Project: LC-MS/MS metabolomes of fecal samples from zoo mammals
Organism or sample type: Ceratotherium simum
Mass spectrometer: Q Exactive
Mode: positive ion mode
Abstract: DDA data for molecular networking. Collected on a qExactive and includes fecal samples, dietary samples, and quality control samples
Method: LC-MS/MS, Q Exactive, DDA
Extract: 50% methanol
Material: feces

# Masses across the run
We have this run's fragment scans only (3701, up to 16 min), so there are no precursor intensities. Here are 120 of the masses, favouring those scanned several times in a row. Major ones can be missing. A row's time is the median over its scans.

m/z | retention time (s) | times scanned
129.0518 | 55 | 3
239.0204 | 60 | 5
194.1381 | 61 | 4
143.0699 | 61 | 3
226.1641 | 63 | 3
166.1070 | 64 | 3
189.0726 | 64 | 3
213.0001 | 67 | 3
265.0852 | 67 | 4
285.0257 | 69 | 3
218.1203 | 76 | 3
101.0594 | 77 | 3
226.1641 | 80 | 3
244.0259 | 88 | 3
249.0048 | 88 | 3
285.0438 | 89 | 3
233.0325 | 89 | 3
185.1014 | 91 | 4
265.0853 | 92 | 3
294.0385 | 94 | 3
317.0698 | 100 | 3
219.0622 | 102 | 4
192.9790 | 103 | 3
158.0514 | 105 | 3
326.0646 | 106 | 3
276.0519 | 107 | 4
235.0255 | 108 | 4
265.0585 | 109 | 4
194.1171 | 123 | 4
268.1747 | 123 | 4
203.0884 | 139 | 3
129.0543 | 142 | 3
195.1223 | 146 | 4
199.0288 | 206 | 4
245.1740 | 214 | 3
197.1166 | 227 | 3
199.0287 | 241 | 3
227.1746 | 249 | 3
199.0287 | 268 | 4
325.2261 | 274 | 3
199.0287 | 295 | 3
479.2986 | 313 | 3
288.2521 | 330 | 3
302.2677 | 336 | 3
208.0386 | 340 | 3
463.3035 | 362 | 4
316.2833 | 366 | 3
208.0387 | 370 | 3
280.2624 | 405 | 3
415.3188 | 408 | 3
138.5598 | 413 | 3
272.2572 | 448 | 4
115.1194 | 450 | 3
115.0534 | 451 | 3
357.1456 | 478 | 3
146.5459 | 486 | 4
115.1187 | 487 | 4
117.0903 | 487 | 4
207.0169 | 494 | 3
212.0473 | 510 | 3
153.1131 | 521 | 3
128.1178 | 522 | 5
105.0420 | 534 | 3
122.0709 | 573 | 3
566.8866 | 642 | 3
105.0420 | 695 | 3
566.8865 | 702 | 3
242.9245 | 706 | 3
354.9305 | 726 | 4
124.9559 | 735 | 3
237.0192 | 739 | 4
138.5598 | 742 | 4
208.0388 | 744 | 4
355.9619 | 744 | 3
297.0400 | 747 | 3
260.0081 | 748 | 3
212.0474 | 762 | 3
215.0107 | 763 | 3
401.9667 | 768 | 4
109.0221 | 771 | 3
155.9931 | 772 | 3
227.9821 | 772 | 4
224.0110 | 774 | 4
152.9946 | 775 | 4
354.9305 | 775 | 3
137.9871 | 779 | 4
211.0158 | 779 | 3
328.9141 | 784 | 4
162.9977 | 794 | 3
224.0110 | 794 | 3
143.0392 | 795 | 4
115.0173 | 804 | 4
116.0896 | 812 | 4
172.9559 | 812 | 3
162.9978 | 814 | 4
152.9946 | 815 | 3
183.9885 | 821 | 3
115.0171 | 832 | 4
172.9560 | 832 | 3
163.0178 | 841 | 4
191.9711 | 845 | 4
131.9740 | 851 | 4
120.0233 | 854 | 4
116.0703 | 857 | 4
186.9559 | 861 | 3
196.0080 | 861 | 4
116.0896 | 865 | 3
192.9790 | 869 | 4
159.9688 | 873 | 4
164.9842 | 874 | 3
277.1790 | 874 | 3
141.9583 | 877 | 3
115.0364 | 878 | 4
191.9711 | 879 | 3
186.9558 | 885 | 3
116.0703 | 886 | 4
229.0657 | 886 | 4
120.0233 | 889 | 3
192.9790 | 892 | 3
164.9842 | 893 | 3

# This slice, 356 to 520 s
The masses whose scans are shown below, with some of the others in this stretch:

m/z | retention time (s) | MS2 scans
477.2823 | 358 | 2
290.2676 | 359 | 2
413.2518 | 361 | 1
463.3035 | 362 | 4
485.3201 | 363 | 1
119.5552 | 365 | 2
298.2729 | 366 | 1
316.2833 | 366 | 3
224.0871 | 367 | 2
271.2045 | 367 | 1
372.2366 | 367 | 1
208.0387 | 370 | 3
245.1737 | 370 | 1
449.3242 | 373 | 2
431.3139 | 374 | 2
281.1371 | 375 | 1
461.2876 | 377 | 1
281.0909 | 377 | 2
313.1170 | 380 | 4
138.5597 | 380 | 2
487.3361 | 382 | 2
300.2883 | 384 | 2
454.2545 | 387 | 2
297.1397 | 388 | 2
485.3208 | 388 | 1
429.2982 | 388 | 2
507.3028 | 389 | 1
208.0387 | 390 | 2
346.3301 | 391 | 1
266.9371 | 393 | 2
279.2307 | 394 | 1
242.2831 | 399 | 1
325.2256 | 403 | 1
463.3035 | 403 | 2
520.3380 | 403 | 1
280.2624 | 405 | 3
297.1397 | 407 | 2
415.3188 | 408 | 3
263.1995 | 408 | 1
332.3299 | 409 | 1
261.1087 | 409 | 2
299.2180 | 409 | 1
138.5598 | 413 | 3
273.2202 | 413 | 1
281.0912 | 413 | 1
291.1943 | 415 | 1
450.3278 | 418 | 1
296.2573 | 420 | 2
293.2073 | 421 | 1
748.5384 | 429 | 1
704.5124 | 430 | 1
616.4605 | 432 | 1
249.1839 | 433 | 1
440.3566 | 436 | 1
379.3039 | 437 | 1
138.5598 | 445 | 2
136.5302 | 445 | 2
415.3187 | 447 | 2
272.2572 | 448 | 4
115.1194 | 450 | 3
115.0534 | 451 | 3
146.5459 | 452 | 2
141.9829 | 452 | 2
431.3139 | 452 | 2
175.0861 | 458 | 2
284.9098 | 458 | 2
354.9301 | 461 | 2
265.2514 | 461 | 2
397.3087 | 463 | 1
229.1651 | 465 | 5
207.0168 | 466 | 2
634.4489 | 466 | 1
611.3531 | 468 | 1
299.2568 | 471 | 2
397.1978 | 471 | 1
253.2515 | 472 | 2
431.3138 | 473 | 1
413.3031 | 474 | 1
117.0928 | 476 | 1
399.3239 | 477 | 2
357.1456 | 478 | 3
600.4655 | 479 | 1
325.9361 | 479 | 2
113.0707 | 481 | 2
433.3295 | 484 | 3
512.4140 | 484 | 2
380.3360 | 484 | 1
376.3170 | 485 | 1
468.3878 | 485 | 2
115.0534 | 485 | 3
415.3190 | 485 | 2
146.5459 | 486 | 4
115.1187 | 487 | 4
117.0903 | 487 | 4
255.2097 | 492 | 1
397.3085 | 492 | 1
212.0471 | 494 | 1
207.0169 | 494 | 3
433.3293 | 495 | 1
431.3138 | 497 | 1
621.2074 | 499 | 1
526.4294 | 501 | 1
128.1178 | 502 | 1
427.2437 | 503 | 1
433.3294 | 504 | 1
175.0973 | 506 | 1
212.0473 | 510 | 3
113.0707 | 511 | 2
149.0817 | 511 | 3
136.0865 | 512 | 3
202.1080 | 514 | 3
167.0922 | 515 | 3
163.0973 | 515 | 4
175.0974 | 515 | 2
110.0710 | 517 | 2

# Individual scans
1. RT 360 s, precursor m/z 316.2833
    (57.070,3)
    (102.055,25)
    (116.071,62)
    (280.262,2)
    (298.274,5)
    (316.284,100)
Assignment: Composition C18H38NO3+; not identified further.
Peaks: 316.284 = precursor; 298.274 = C18H36NO2+ (loss of H2O); 116.071 = C5H10NO2+; 102.055 = C4H8NO2+; 57.070 = C4H9+

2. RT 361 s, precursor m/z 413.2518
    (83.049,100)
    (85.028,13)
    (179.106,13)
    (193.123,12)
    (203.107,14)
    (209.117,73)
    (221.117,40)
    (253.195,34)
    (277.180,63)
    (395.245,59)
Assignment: Composition C22H37O7+; not identified further.
Peaks: 277.180 = C17H25O3+; 253.195 = C19H25+; 221.117 = C13H17O3+; 209.117 = C12H17O3+; 203.107 = C13H15O2+; 193.123 = C12H17O2+; 85.028 = C4H5O2+; 83.049 = C5H7O+

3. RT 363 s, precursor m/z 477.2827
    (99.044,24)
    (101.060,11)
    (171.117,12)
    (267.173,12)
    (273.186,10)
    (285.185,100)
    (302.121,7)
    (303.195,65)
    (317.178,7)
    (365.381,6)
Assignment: Composition C27H41O7+; not identified further. Class: Steroids and steroid derivatives.
Peaks: 303.195 = C19H27O3+; 285.185 = C19H25O2+; 267.173 = C19H23O+; 171.117 = C13H15+; 101.060 = C5H9O2+; 99.044 = C5H7O2+

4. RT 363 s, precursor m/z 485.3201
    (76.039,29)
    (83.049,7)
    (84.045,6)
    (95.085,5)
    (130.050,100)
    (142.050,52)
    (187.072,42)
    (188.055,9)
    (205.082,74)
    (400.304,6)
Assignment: Likely formula C25H44N2O7 ([M+H]+, ion C25H45N2O7+).
Peaks: 205.082 = C7H13N2O5+; 188.055 = C7H10NO5+; 187.072 = C7H11N2O4+; 142.050 = C6H8NO3+; 130.050 = C5H8NO3+; 95.085 = C7H11+; 84.045 = C4H6NO+; 83.049 = C5H7O+; 76.039 = C2H6NO2+

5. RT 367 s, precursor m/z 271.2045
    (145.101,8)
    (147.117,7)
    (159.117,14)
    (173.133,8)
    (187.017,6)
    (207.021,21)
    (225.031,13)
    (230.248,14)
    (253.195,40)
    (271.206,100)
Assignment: Composition C19H27O+; not identified further. Class: Steroids and steroid derivatives.
Peaks: 271.206 = precursor; 253.195 = C19H25+ (loss of H2O); 173.133 = C13H17+ (loss of C6H10O); 159.117 = C12H15+; 147.117 = C11H15+; 145.101 = C11H13+
Candidates, with the chance of each: CC12CCC(O)CC1CCC1C2=CCC2(C)C(=O)CCC12 as [M+H-H2O]+, p=0.11; CC12CCC3C(=CC=C4CCCCC43C)C1CCC2=O as [M+H]+, p=0.05; beta-AET, CC12CCC(O)CC1=CC(O)C1C2CCC2(C)C(O)CCC12 as [M+H-2H2O]+, p=0.04; CC12CCC(O)CC1=CCC1C2CCC2(C)C1CCC2(O)O as [M+H-2H2O]+, p=0.04; none of these, p=0.76

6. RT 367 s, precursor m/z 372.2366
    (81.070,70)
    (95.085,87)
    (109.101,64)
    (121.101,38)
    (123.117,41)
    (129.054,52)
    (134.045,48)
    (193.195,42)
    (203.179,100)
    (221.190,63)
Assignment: Likely formula C19H33NO6 ([M+H]+, ion C19H34NO6+).
Peaks: 221.190 = C15H25O+; 203.179 = C15H23+; 193.195 = C14H25+; 134.045 = C4H8NO4+; 129.054 = C6H9O3+; 123.117 = C9H15+; 121.101 = C9H13+; 109.101 = C8H13+; 95.085 = C7H11+; 81.070 = C6H9+

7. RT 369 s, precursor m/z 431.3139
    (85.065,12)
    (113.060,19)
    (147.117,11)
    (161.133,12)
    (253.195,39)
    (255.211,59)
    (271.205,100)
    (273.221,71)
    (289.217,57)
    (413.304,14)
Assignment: Composition C27H43O4+; not identified further.
Peaks: 413.304 = C27H41O3+ (loss of H2O); 289.217 = C19H29O2+; 273.221 = C19H29O+; 271.205 = C19H27O+; 255.211 = C19H27+; 253.195 = C19H25+; 161.133 = C12H17+; 147.117 = C11H15+; 113.060 = C6H9O2+; 85.065 = C5H9O+

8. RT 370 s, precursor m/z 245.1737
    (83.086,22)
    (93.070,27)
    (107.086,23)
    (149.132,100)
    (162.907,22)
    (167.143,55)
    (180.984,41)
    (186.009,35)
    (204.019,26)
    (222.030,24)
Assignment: Ion formula probably C13H25O4+. This spectrum alone may not be enough to confirm it.
Peaks: 167.143 = C11H19O+ (loss of C2H6O3); 149.132 = C11H17+; 107.086 = C8H11+; 93.070 = C7H9+; 83.086 = C6H11+

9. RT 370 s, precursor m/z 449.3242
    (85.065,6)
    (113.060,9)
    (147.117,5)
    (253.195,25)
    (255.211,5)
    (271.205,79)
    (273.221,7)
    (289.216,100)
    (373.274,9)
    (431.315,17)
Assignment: Composition C27H45O5+; not identified further.
Peaks: 431.315 = C27H43O4+ (loss of H2O); 373.274 = C24H37O3+ (loss of C3H8O2); 289.216 = C19H29O2+; 273.221 = C19H29O+; 271.205 = C19H27O+; 255.211 = C19H27+; 147.117 = C11H15+; 113.060 = C6H9O2+; 85.065 = C5H9O+

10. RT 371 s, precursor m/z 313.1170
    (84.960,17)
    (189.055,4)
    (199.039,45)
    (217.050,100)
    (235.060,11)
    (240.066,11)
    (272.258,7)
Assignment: Level 4: C17H16N2O4 | [M+H]+.
Peaks: 240.066 = C14H10NO3+ (loss of C3H7NO); 217.050 = C12H9O4+ (loss of C5H8N2); 199.039 = C12H7O3+

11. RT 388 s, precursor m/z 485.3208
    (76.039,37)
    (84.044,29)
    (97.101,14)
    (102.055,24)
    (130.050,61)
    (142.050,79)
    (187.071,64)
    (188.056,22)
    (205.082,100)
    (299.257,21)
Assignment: Likely formula C25H44N2O7 ([M+H]+, ion C25H45N2O7+).
Peaks: 299.257 = C18H35O3+; 205.082 = C7H13N2O5+; 188.056 = C7H10NO5+; 187.071 = C7H11N2O4+; 142.050 = C6H8NO3+; 130.050 = C5H8NO3+; 102.055 = C4H8NO2+; 97.101 = C7H13+; 84.044 = C4H6NO+; 76.039 = C2H6NO2+

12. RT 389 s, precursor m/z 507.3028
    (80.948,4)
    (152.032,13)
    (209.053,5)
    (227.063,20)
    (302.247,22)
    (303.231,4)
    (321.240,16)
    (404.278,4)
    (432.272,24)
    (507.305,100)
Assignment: Elutes with scan 11, and the two masses fit one molecule, C25H44N2O7, as [M+H]+ there and [M+Na]+ here. That would make the ion C25H44N2NaO7+.
Peaks: 507.305 = precursor; 432.272 = C23H39NNaO5+ (loss of C2H5NO2); 321.240 = C18H34NaO3+; 302.247 = C20H32NO+; 227.063 = C7H12N2NaO5+; 209.053 = C7H10N2NaO4+; 152.032 = C5H7NNaO3+
Candidates for C25H44N2O7 [M+Na]+, with the chance of each: O=CCCCCCCCCCCCCCCCCC(=O)NC(CCC(=O)NCC(=O)O)C(=O)O, p=0.43; none of these, p=0.57

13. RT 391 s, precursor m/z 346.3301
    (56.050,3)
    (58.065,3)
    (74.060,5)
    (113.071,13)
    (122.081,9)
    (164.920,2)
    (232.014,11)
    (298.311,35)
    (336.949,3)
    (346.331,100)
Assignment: Composition C20H44NO3+; not identified further.
Peaks: 346.331 = precursor; 298.311 = C19H40NO+ (loss of CH4O2); 122.081 = C4H12NO3+; 74.060 = C3H8NO+; 58.065 = C3H8N+; 56.050 = C3H6N+
Candidates for C20H44NO3 [M]+, with the chance of each: CCCCCCCCCCCCCCCC[N+](O)(CCO)CCO (in silico), p=0.14; CCCCCCCCCCCCCCCC[N+](CO)(CO)CCO (in silico), p=0.03; none of these, p=0.83

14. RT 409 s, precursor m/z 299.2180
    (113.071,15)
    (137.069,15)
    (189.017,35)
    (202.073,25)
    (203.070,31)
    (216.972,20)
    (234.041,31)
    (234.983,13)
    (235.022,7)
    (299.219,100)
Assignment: No confident formula. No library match.

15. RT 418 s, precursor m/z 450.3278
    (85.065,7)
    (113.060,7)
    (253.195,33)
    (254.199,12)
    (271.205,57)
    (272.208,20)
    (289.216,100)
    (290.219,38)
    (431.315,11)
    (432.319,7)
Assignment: Likely formula C27H44O5 ([M+H]+, ion C27H45O5+). What was isolated is the M+1 isotope of that ion.

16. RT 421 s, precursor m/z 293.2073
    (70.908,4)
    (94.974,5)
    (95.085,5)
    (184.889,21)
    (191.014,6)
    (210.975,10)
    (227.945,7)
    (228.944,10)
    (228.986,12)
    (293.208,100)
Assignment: Composition C16H30NaO3+; not identified further. This ion alone may not settle the call.

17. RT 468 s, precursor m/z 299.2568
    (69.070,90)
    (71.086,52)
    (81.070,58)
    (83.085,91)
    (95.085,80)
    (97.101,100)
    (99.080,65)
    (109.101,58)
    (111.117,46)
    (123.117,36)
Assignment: Composition C18H35O3+; not identified further.
Peaks: 123.117 = C9H15+; 111.117 = C8H15+; 109.101 = C8H13+; 99.080 = C6H11O+; 97.101 = C7H13+; 95.085 = C7H11+; 83.085 = C6H11+; 81.070 = C6H9+; 71.086 = C5H11+; 69.070 = C5H9+

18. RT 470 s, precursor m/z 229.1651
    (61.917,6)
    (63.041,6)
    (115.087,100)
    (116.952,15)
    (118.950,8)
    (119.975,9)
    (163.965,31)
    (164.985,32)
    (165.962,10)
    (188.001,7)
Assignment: Composition C10H21N4O2+; not identified further.
Peaks: 115.087 = C5H11N2O+

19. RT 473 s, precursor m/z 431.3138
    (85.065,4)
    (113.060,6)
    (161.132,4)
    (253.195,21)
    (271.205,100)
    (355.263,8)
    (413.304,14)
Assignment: Composition C27H43O4+; not identified further.
Peaks: 413.304 = C27H41O3+ (loss of H2O); 355.263 = C24H35O2+ (loss of C3H8O2); 271.205 = C19H27O+; 253.195 = C19H25+; 161.132 = C12H17+; 113.060 = C6H9O2+; 85.065 = C5H9O+

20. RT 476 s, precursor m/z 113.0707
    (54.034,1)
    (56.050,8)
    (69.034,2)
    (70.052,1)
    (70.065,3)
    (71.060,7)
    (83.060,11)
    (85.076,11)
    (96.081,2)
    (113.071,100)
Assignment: Composition C5H9N2O+; not identified further.
Peaks: 113.071 = precursor; 85.076 = C4H9N2+ (loss of CO); 83.060 = C4H7N2+ (loss of CH2O); 71.060 = C3H7N2+ (loss of C2H2O); 70.065 = C4H8N+ (loss of HNCO); 69.034 = C4H5O+ (loss of CH4N2); 56.050 = C3H6N+ (loss of C2H3NO); 54.034 = C3H4N+ (loss of C2H5NO)

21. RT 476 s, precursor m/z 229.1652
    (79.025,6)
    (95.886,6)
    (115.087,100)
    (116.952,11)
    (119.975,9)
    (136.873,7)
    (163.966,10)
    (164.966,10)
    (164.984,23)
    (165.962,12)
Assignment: Composition C10H21N4O2+; not identified further.
Peaks: 115.087 = C5H11N2O+

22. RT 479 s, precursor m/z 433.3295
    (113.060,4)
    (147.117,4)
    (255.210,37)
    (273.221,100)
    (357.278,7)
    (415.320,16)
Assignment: Composition C27H45O4+; not identified further.
Peaks: 415.320 = C27H43O3+ (loss of H2O); 357.278 = C24H37O2+ (loss of C3H8O2); 273.221 = C19H29O+; 255.210 = C19H27+

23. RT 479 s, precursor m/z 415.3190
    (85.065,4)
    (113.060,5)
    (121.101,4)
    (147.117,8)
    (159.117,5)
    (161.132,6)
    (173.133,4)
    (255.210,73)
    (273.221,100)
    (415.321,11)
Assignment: Composition C27H43O3+; not identified further.
Peaks: 415.321 = precursor; 273.221 = C19H29O+; 255.210 = C19H27+; 173.133 = C13H17+; 161.132 = C12H17+; 159.117 = C12H15+; 147.117 = C11H15+; 113.060 = C6H9O2+; 85.065 = C5H9O+

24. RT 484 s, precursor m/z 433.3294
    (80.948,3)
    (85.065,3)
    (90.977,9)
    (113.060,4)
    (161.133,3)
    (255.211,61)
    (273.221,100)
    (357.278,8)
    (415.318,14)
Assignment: Composition C27H45O4+; not identified further.
Peaks: 357.278 = C24H37O2+ (loss of C3H8O2); 273.221 = C19H29O+; 255.211 = C19H27+

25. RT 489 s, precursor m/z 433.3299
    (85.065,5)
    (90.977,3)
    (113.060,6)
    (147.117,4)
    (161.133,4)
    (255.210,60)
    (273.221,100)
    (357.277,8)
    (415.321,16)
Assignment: Composition C27H45O4+; not identified further.
Peaks: 415.321 = C27H43O3+ (loss of H2O); 273.221 = C19H29O+; 255.210 = C19H27+; 113.060 = C6H9O2+; 85.065 = C5H9O+

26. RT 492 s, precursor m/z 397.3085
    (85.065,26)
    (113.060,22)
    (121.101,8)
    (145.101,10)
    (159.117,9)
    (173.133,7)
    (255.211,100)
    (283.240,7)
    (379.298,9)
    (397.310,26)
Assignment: Composition C27H41O2+; not identified further.
Peaks: 397.310 = precursor; 255.211 = C19H27+; 173.133 = C13H17+; 159.117 = C12H15+; 145.101 = C11H13+; 121.101 = C9H13+; 113.060 = C6H9O2+; 85.065 = C5H9O+

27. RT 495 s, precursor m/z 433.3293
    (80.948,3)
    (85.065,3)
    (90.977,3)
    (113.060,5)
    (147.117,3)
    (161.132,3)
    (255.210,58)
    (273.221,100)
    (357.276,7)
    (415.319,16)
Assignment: Composition C27H45O4+; not identified further.
Peaks: 415.319 = C27H43O3+ (loss of H2O); 273.221 = C19H29O+; 255.210 = C19H27+; 113.060 = C6H9O2+

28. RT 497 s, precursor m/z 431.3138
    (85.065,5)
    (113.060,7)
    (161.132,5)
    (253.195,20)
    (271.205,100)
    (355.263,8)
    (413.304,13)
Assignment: Composition C27H43O4+; not identified further.
Peaks: 413.304 = C27H41O3+ (loss of H2O); 355.263 = C24H35O2+ (loss of C3H8O2); 271.205 = C19H27O+; 253.195 = C19H25+; 161.132 = C12H17+; 113.060 = C6H9O2+; 85.065 = C5H9O+

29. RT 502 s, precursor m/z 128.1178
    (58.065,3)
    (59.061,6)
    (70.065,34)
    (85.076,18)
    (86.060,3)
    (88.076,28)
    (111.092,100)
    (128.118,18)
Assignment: Composition C6H14N3+; not identified further.
Peaks: 128.118 = precursor; 111.092 = C6H11N2+ (loss of NH3); 85.076 = C4H9N2+ (loss of C2H5N); 70.065 = C4H8N+ (loss of C2H6N2); 59.061 = C2H7N2+ (loss of C4H7N)
Candidates for C6H13N3 [M+H]+, with the chance of each: 2-(2-methyl-4,5-dihydroimidazol-1-yl)ethanamine, CC1=NCCN1CCN, p=0.10; none of these, p=0.90

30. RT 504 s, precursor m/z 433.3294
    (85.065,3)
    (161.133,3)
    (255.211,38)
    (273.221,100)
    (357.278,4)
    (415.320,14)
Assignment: Composition C27H45O4+; not identified further.
Peaks: 415.320 = C27H43O3+ (loss of H2O); 357.278 = C24H37O2+ (loss of C3H8O2); 273.221 = C19H29O+; 255.211 = C19H27+

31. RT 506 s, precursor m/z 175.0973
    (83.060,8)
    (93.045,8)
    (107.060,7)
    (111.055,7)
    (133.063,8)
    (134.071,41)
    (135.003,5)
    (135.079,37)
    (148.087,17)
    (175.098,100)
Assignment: Composition C9H11N4+; not identified further.
Peaks: 175.098 = precursor; 148.087 = C8H10N3+ (loss of HCN); 135.079 = C7H9N3+•; 134.071 = C7H8N3+ (loss of C2H3N); 133.063 = C7H7N3+•; 107.060 = C6H7N2+ (loss of C3H4N2); 93.045 = C5H5N2+ (loss of C4H6N2); 83.060 = C4H7N2+ (loss of C5H4N2)

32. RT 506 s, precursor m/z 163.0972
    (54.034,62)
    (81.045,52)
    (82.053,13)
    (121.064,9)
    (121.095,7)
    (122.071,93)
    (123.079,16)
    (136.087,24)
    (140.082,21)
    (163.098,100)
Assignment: Composition C8H11N4+; not identified further.
Peaks: 163.098 = precursor; 136.087 = C7H10N3+ (loss of HCN); 123.079 = C6H9N3+•; 122.071 = C6H8N3+ (loss of C2H3N); 81.045 = C4H5N2+ (loss of C4H6N2); 54.034 = C3H4N+

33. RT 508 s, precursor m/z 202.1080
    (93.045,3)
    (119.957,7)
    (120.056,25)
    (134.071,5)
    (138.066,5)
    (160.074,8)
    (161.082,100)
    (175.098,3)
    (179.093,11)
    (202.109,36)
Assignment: Composition C10H12N5+; not identified further.
Peaks: 202.109 = precursor; 161.082 = C8H9N4+ (loss of C2H3N); 134.071 = C7H8N3+ (loss of C3H4N2); 120.056 = C6H6N3+ (loss of C4H6N2)

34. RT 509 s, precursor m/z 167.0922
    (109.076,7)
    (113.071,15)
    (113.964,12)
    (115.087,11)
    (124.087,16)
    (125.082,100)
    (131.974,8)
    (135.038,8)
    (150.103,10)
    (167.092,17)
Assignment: Likely formula C7H10N4O ([M+H]+, ion C7H11N4O+).
Peaks: 167.092 = precursor; 125.082 = C5H9N4+ (loss of C2H2O); 124.087 = C6H10N3+ (loss of HNCO); 113.071 = C5H9N2O+ (loss of C2H2N2); 109.076 = C6H9N2+ (loss of CH2N2O)
Candidates for C7H10N4O [M+H]+, with the chance of each: CC(=O)Nc1nc(C)nc(C)n1 (in silico), p=0.06; CC(=O)Nc1nnc(C)c(C)n1 (in silico), p=0.05; N-[6-(methylamino)pyrimidin-4-yl]acetamide, CNc1cc(NC(C)=O)ncn1, p=0.04; none of these, p=0.85

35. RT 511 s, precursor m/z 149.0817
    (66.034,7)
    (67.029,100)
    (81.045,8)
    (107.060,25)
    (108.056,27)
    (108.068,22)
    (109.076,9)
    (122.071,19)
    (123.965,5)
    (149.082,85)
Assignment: Composition C7H9N4+; not identified further.
Peaks: 149.082 = precursor; 122.071 = C6H8N3+ (loss of HCN); 109.076 = C6H9N2+ (loss of CN2); 108.068 = C6H8N2+•; 108.056 = C5H6N3+ (loss of C2H3N); 107.060 = C6H7N2+ (loss of CH2N2); 81.045 = C4H5N2+ (loss of C3H4N2); 67.029 = C3H3N2+ (loss of C4H6N2); 66.034 = C4H4N+ (loss of C3H5N3)

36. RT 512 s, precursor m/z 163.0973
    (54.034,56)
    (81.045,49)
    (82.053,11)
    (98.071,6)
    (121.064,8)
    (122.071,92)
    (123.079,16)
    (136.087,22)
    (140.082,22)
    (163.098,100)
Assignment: Composition C8H11N4+; not identified further.
Peaks: 163.098 = precursor; 136.087 = C7H10N3+ (loss of HCN); 123.079 = C6H9N3+•; 122.071 = C6H8N3+ (loss of C2H3N); 98.071 = C4H8N3+ (loss of C4H3N); 81.045 = C4H5N2+ (loss of C4H6N2); 54.034 = C3H4N+

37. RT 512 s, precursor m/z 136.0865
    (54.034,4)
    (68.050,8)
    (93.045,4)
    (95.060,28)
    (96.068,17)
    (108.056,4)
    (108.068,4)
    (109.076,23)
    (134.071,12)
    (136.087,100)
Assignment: Composition C7H10N3+; not identified further.
Peaks: 136.087 = precursor; 109.076 = C6H9N2+ (loss of HCN); 108.068 = C6H8N2+•; 108.056 = C5H6N3+ (loss of C2H4); 95.060 = C5H7N2+ (loss of C2H3N); 93.045 = C5H5N2+ (loss of C2H5N); 68.050 = C4H6N+ (loss of C3H4N2); 54.034 = C3H4N+ (loss of C4H6N2)

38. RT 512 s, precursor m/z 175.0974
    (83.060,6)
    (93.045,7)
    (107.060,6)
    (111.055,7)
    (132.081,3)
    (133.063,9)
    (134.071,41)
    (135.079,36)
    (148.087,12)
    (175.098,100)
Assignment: Composition C9H11N4+; not identified further.
Peaks: 175.098 = precursor; 148.087 = C8H10N3+ (loss of HCN); 135.079 = C7H9N3+•; 134.071 = C7H8N3+ (loss of C2H3N); 133.063 = C7H7N3+•; 107.060 = C6H7N2+ (loss of C3H4N2); 93.045 = C5H5N2+ (loss of C4H6N2); 83.060 = C4H7N2+ (loss of C5H4N2)

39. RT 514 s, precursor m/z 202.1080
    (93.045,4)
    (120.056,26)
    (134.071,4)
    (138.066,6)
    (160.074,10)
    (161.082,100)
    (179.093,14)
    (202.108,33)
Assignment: Composition C10H12N5+; not identified further.
Peaks: 202.108 = precursor; 161.082 = C8H9N4+ (loss of C2H3N); 160.074 = C8H8N4+•; 134.071 = C7H8N3+ (loss of C3H4N2); 120.056 = C6H6N3+ (loss of C4H6N2); 93.045 = C5H5N2+

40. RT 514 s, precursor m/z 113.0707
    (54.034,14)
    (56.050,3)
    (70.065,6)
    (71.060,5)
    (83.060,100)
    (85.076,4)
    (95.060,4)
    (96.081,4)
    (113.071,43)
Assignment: Composition C5H9N2O+; not identified further.
Peaks: 113.071 = precursor; 95.060 = C5H7N2+ (loss of H2O); 83.060 = C4H7N2+ (loss of CH2O); 71.060 = C3H7N2+ (loss of C2H2O); 70.065 = C4H8N+ (loss of HNCO); 54.034 = C3H4N+ (loss of C2H5NO)

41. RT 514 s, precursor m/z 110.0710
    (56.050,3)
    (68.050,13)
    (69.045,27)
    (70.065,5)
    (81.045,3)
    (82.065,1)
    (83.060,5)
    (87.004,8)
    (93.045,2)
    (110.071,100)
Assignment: Composition C5H8N3+; not identified further.
Peaks: 110.071 = precursor; 93.045 = C5H5N2+ (loss of NH3); 83.060 = C4H7N2+ (loss of HCN); 81.045 = C4H5N2+ (loss of CH3N); 70.065 = C4H8N+ (loss of CN2); 69.045 = C3H5N2+ (loss of C2H3N); 68.050 = C4H6N+ (loss of CH2N2); 56.050 = C3H6N+ (loss of C2H2N2)

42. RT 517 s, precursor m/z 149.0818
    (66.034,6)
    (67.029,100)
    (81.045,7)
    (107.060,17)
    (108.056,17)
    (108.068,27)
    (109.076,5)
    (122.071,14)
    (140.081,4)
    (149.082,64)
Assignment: Composition C7H9N4+; not identified further.
Peaks: 149.082 = precursor; 122.071 = C6H8N3+ (loss of HCN); 109.076 = C6H9N2+ (loss of CN2); 108.068 = C6H8N2+•; 108.056 = C5H6N3+ (loss of C2H3N); 107.060 = C6H7N2+ (loss of CH2N2); 81.045 = C4H5N2+ (loss of C3H4N2); 67.029 = C3H3N2+ (loss of C4H6N2); 66.034 = C4H4N+ (loss of C3H5N3)

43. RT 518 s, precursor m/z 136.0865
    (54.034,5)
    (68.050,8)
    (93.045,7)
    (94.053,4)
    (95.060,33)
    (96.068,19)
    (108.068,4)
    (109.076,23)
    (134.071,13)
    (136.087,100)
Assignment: Composition C7H10N3+; not identified further.
Peaks: 136.087 = precursor; 109.076 = C6H9N2+ (loss of HCN); 108.068 = C6H8N2+•; 95.060 = C5H7N2+ (loss of C2H3N); 94.053 = C5H6N2+•; 93.045 = C5H5N2+ (loss of C2H5N); 68.050 = C4H6N+ (loss of C3H4N2); 54.034 = C3H4N+ (loss of C4H6N2)

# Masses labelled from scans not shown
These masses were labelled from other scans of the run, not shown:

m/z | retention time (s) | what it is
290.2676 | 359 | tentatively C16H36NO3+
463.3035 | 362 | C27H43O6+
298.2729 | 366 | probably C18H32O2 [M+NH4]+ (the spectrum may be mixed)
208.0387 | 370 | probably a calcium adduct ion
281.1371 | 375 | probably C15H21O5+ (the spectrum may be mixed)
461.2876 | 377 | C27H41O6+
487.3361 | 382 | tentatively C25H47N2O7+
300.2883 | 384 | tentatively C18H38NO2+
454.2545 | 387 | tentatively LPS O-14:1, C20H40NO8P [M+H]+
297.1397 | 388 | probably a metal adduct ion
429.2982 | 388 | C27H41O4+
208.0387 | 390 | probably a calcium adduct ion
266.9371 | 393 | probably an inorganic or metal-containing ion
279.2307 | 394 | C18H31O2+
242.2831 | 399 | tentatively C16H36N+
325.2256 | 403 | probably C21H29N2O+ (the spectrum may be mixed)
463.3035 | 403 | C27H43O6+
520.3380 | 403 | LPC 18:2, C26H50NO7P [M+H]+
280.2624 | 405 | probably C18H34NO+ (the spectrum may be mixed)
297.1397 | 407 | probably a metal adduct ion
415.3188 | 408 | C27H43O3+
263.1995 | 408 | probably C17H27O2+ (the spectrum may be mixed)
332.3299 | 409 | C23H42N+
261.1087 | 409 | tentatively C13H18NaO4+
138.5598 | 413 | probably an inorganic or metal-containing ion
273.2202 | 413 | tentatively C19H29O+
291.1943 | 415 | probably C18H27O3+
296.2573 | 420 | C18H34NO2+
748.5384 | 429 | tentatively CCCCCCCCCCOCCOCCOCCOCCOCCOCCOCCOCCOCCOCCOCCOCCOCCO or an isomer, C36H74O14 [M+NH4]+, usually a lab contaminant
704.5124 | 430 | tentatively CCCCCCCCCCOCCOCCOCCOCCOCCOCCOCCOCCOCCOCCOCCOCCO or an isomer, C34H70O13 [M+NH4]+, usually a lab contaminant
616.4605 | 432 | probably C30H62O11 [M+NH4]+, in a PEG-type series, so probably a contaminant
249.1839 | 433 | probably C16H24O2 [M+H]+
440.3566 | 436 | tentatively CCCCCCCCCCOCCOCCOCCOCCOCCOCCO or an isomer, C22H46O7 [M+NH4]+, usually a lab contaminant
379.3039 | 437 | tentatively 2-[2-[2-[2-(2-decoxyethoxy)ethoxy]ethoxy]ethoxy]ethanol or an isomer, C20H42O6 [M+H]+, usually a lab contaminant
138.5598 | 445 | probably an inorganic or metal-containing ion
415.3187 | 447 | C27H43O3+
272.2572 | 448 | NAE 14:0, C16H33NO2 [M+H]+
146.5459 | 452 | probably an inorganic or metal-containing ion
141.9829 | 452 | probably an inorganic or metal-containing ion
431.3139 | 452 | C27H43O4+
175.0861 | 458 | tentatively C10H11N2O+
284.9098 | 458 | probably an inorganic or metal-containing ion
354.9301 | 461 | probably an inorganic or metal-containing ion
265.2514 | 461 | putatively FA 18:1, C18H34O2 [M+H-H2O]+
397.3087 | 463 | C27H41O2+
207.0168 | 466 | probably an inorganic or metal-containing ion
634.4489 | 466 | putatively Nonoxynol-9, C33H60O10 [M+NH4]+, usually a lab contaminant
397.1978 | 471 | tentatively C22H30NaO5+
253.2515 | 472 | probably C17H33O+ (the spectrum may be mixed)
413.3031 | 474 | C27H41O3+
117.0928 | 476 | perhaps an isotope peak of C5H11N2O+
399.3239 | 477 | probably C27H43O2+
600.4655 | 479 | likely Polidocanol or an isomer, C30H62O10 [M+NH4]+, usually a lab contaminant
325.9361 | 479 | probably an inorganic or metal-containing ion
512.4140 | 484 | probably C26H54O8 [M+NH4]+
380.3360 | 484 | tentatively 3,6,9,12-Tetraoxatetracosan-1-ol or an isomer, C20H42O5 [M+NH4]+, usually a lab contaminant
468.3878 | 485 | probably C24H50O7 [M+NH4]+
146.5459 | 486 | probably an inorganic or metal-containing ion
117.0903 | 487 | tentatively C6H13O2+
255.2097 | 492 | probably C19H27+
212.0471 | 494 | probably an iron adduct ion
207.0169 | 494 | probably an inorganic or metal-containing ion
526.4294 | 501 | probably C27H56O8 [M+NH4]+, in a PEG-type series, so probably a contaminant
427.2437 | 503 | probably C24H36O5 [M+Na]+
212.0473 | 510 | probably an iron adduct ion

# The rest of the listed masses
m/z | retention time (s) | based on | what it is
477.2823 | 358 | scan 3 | C27H41O7+
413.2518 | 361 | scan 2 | C22H37O7+
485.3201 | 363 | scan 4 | probably C25H44N2O7 [M+H]+
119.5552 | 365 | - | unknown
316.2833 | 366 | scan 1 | C18H38NO3+
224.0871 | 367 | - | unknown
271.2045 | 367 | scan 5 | C19H27O+
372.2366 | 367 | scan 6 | probably C19H33NO6 [M+H]+
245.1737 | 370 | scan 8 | tentatively C13H25O4+
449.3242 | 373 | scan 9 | C27H45O5+
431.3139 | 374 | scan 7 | C27H43O4+
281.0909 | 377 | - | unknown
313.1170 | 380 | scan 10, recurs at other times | probably C17H16N2O4 [M+H]+ (perhaps background, or a peak's tail)
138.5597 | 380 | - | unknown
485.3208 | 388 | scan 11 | probably C25H44N2O7 [M+H]+
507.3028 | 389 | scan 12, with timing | probably [M+Na]+ of the molecule that gives 485.3208 (C25H44N2O7)
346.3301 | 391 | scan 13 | C20H44NO3+
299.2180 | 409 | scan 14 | unknown
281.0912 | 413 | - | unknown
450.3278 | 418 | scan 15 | perhaps an isotope peak of C27H45O5+
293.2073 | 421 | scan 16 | probably C16H30NaO3+
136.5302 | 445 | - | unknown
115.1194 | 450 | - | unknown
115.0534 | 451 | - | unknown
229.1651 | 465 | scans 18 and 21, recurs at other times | C10H21N4O2+ (perhaps background, or a peak's tail)
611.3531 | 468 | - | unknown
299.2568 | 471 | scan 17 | C18H35O3+
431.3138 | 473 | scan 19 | C27H43O4+
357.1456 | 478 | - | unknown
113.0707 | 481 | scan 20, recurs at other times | C5H9N2O+ (perhaps background, or a peak's tail)
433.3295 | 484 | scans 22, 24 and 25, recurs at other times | C27H45O4+ (perhaps background, or a peak's tail)
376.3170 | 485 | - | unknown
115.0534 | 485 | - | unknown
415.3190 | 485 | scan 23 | C27H43O3+
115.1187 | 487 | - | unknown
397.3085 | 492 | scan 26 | C27H41O2+
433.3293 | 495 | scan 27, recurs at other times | C27H45O4+ (perhaps background, or a peak's tail)
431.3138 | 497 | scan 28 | C27H43O4+
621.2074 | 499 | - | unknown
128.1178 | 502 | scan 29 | C6H14N3+
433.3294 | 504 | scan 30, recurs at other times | C27H45O4+ (perhaps background, or a peak's tail)
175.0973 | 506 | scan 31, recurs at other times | C9H11N4+ (perhaps background, or a peak's tail)
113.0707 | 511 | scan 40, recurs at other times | C5H9N2O+ (perhaps background, or a peak's tail)
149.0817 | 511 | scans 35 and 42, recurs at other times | C7H9N4+ (perhaps background, or a peak's tail)
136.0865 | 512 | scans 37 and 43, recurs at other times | C7H10N3+ (perhaps background, or a peak's tail)
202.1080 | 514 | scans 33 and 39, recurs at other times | C10H12N5+ (perhaps background, or a peak's tail)
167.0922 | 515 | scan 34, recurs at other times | probably C7H10N4O [M+H]+ (perhaps background, or a peak's tail)
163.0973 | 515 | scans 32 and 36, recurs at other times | C8H11N4+ (perhaps background, or a peak's tail)
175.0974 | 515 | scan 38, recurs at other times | C9H11N4+ (perhaps background, or a peak's tail)
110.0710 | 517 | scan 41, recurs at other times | C5H8N3+ (perhaps background, or a peak's tail)

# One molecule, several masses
- At 388 s, 2 masses probably come from one molecule, C25H44N2O7: 485.3208 [M+H]+ and 507.3028 [M+Na]+.